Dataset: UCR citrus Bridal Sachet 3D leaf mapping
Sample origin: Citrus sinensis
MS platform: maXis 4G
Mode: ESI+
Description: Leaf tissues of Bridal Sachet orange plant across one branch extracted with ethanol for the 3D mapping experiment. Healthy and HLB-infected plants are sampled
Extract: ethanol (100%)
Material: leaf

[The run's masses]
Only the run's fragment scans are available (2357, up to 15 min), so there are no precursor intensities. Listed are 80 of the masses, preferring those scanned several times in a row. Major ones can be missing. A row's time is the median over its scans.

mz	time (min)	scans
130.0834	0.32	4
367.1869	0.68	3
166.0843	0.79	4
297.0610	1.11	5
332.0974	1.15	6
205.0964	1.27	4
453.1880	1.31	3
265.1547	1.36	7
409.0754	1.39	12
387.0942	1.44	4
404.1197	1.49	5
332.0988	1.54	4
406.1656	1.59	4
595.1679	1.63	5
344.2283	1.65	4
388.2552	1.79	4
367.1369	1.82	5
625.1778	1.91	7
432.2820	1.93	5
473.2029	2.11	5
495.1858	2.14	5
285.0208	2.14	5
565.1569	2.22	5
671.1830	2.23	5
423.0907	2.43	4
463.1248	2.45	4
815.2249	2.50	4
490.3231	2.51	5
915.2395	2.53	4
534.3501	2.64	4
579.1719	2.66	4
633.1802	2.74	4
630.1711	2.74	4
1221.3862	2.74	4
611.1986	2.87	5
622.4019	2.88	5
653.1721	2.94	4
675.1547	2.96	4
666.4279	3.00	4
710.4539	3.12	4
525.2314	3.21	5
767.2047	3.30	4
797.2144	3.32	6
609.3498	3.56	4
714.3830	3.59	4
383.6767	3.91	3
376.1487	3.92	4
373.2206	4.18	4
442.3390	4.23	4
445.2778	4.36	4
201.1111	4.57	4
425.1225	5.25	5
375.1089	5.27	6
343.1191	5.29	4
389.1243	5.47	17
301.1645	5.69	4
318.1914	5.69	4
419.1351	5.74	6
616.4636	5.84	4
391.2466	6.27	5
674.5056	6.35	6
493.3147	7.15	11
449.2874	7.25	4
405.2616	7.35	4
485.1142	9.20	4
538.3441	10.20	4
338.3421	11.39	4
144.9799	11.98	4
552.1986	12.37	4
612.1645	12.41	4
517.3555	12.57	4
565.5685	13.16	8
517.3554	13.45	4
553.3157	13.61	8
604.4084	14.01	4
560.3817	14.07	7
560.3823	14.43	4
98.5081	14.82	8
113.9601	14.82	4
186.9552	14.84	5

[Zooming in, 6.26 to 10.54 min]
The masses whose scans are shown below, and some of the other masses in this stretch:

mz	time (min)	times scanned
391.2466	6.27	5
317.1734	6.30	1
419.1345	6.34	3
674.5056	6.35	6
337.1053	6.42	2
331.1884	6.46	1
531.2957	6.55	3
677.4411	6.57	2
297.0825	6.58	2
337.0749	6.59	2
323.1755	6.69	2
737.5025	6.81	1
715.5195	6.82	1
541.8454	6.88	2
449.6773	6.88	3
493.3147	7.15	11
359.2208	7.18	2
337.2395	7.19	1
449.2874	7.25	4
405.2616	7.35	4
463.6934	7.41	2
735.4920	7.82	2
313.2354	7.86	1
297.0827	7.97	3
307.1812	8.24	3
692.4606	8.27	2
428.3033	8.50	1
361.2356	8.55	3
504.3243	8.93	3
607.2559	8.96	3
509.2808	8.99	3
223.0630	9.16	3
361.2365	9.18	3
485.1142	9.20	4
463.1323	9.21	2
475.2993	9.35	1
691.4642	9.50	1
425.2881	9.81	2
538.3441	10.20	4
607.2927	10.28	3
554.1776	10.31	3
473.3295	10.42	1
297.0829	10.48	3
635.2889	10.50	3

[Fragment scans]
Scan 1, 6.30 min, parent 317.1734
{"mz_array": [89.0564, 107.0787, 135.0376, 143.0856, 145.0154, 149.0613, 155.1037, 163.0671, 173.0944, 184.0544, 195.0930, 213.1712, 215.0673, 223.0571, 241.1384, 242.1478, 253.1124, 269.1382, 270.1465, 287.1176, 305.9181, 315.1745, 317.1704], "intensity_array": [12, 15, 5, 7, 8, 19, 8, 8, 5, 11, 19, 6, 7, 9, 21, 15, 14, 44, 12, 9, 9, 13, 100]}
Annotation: Ion formula probably C17H26NaO4+. This scan alone may not settle the call.

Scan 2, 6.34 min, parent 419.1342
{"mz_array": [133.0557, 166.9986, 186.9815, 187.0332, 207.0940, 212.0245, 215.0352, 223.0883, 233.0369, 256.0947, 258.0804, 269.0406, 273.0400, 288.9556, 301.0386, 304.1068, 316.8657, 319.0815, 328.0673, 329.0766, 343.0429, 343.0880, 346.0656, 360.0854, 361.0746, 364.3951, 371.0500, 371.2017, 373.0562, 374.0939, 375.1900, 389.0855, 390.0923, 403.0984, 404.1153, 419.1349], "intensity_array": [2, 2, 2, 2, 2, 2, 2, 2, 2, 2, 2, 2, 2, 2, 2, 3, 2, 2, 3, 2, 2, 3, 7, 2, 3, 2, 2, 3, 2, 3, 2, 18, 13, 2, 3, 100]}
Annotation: Ion formula probably C21H23O9+. Likely class: Flavonoids.
Chance of each structure for C21H22O9 [M+H]+: Natsudaidain, COc1ccc(-c2oc3c(OC)c(OC)c(OC)c(OC)c3c(=O)c2O)cc1OC (8%) | 8-Hydroxy-3,5,7,3',4',5'-hexamethoxyflavone, COc1cc(-c2oc3c(O)c(OC)cc(OC)c3c(=O)c2OC)cc(OC)c1OC (6%) | not listed (86%)

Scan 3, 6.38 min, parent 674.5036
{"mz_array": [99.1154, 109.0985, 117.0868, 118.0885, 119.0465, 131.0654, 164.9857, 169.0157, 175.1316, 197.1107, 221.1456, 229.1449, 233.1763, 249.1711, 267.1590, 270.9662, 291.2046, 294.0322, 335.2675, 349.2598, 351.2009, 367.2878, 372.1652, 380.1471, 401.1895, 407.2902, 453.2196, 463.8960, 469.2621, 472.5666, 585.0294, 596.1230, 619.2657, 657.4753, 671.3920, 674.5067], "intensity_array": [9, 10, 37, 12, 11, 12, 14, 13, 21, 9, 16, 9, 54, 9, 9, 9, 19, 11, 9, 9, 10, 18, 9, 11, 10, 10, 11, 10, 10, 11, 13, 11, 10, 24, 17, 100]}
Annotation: Composition C33H72NO12+; not identified further. This ion alone may not settle the call.

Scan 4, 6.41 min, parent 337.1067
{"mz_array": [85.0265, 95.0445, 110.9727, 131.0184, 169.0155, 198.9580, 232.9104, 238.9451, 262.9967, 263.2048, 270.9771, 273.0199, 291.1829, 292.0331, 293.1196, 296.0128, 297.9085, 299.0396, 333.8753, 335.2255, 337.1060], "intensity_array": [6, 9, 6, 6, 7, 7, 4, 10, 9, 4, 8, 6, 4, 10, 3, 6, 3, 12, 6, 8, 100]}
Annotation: Ion formula probably C18H18NaO5+. This ion alone may not settle the call.

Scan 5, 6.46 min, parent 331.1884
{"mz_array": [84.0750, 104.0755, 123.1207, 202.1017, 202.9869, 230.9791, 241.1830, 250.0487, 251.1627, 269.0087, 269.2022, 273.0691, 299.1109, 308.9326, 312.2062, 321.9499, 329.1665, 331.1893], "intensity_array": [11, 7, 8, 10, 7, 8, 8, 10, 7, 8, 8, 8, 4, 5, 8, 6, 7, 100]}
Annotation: Ion formula probably C18H28NaO4+. This ion alone may not settle the call.

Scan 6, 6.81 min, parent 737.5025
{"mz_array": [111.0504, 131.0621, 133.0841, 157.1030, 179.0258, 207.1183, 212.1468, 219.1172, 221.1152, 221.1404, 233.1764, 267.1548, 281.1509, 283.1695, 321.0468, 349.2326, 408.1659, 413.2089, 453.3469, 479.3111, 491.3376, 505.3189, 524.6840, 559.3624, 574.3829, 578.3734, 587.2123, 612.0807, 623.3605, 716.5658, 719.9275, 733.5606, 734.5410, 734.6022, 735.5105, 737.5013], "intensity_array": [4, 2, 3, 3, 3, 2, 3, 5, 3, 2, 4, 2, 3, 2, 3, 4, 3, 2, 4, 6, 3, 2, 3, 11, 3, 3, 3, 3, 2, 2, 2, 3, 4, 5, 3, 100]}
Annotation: Ion formula probably C36H74NaO13+. This ion alone may not settle the call.

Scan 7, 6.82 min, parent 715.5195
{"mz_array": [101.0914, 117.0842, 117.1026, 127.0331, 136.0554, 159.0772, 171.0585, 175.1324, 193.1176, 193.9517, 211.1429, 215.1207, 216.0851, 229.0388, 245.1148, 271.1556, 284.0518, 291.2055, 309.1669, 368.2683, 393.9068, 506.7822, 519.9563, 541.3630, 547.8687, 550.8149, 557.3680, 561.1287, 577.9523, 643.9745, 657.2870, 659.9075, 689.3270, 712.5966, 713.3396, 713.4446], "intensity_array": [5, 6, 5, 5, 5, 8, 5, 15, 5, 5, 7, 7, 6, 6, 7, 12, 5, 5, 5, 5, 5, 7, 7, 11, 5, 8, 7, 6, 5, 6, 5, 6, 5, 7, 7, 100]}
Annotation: Ion formula probably C36H75O13+. This scan alone may not settle the call.

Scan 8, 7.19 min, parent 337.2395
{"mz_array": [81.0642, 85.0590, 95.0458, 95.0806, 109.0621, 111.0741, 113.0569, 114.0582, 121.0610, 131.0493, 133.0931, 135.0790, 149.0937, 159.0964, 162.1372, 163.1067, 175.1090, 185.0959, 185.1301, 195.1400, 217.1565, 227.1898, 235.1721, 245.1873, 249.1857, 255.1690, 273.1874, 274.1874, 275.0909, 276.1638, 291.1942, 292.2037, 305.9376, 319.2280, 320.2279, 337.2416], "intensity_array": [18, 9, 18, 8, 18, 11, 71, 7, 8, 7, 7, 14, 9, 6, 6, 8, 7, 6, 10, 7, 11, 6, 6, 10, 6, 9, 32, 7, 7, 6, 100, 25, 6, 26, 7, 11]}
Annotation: Likely formula C20H32O4 ([M+H]+, ion C20H33O4+). This scan alone may not settle the call.

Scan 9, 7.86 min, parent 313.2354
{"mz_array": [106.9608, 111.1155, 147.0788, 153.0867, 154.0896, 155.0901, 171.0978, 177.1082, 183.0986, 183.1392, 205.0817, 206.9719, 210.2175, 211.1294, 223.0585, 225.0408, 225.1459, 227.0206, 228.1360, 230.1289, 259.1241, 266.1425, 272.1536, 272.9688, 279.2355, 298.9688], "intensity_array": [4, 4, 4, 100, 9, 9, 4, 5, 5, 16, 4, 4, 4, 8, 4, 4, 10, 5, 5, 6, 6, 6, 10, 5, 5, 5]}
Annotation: [M+Na]+ of C16H34O4; best candidate, uncertain: Luperox 101, CC(C)(C)OOC(C)(C)CCC(C)(C)OOC(C)(C)C. This ion alone may not settle the call.

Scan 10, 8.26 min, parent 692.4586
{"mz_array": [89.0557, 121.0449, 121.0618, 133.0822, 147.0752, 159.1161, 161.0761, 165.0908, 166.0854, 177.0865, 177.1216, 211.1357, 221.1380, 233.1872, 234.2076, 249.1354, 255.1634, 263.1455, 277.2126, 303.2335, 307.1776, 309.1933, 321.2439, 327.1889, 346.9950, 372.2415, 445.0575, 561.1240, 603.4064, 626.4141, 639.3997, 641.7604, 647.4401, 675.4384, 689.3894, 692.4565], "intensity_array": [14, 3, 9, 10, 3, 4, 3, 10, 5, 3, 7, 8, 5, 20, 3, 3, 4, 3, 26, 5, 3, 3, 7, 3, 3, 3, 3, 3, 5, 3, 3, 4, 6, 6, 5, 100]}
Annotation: Ion formula probably C36H67O12+. What was isolated is the M+1 isotope of that ion.

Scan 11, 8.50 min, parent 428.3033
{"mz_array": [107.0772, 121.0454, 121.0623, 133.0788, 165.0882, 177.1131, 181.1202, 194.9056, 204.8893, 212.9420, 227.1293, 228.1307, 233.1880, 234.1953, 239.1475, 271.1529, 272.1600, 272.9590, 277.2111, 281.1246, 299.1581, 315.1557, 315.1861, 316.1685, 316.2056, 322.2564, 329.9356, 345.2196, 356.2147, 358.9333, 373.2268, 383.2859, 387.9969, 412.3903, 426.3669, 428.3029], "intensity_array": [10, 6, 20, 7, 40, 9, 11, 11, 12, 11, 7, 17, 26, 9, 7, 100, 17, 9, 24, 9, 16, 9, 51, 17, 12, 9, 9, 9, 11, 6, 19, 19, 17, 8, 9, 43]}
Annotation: Composition C23H42NO6+; not identified further. This scan alone may not settle the call. Much of the strong signal is not assigned to this ion.

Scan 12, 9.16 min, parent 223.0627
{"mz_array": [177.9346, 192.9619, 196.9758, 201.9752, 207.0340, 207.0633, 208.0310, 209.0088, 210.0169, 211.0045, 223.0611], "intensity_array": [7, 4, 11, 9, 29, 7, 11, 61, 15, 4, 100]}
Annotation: Likely siloxane background ion.

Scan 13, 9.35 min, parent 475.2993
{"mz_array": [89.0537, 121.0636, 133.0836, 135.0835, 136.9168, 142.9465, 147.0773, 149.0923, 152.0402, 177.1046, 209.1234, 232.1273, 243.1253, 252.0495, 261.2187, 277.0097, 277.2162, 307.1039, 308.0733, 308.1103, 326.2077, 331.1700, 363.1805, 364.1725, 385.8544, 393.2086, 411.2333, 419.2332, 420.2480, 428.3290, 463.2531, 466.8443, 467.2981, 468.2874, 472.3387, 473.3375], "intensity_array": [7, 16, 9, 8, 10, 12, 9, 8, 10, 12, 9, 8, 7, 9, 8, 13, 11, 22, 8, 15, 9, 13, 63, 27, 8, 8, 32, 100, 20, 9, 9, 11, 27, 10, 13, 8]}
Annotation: Composition C28H44O4P+; not identified further. This scan alone may not settle the call. Much of the strong signal is not assigned to this ion.

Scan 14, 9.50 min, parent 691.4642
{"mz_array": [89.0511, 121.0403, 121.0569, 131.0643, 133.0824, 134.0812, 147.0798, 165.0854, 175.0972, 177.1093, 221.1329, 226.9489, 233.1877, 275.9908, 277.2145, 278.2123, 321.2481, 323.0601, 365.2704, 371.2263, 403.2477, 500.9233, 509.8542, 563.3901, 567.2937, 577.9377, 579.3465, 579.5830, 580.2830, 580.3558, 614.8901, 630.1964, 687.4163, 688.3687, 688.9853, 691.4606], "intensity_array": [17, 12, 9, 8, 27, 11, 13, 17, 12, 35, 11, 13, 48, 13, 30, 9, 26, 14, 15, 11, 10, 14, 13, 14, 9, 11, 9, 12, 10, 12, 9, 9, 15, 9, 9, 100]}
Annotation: Ion formula probably C36H67O12+. This scan alone may not settle the call.

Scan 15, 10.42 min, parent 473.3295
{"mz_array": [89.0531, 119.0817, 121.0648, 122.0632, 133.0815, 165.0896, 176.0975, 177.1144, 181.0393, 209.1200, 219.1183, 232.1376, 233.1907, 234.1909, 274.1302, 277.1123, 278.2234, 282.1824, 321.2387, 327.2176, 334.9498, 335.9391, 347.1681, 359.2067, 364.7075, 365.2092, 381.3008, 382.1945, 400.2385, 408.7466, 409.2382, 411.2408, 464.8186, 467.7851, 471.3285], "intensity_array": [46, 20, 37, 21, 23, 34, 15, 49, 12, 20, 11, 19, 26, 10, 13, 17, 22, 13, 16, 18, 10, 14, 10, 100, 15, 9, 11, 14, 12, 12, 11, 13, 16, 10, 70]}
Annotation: Ion formula probably C26H47O7+. What was isolated is the M+2 isotope of that ion.

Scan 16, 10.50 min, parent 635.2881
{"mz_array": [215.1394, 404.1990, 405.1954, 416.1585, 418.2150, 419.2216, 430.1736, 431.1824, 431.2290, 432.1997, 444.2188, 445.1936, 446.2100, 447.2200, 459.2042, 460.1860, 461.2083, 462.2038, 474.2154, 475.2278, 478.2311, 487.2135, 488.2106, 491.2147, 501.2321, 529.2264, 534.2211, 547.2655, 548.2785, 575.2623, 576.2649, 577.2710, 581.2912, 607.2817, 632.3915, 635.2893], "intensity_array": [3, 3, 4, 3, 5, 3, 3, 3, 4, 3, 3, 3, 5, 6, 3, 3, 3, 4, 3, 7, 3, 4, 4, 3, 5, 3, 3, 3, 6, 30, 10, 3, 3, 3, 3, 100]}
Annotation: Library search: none. No formula scored well. Mass differences fit C2H4O2 to 575.2623.

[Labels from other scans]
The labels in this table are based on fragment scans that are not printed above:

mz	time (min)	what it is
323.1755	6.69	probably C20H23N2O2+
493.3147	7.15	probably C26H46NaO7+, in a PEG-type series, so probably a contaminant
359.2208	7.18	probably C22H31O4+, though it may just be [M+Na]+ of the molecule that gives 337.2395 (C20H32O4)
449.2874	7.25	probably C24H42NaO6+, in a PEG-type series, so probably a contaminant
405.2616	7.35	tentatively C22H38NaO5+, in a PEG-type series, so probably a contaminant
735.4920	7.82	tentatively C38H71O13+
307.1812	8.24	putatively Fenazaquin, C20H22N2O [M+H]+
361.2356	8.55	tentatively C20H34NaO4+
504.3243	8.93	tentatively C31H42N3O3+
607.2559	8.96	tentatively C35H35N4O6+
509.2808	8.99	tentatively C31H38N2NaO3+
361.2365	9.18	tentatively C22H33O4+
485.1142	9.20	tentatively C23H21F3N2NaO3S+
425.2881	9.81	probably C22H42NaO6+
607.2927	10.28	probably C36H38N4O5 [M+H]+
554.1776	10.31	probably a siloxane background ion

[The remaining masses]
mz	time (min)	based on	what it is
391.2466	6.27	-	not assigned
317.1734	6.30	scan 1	tentatively C17H26NaO4+
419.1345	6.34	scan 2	tentatively C21H23O9+
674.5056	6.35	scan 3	probably C33H72NO12+
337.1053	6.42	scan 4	tentatively C18H18NaO5+
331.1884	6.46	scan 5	tentatively C18H28NaO4+
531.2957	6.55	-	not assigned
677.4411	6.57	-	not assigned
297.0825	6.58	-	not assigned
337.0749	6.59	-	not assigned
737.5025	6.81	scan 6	tentatively C36H74NaO13+
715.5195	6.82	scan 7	tentatively C36H75O13+
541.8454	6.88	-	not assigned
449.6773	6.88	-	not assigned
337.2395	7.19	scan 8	probably C20H32O4 [M+H]+
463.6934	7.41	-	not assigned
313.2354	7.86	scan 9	tentatively Luperox 101, C16H34O4 [M+Na]+, usually a lab contaminant
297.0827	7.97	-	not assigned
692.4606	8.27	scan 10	perhaps an isotope peak of C36H67O12+
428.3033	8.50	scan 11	probably C23H42NO6+ (the spectrum may be mixed), in a PEG-type series, so probably a contaminant
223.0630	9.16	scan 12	probably a siloxane background ion
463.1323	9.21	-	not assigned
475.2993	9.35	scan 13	probably C28H44O4P+ (the spectrum may be mixed)
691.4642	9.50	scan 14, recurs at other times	tentatively C36H67O12+ (perhaps background, or a peak's tail)
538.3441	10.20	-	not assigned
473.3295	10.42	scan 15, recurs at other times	perhaps an isotope peak of C26H47O7+ (perhaps background, or a peak's tail)
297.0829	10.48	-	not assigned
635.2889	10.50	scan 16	not assigned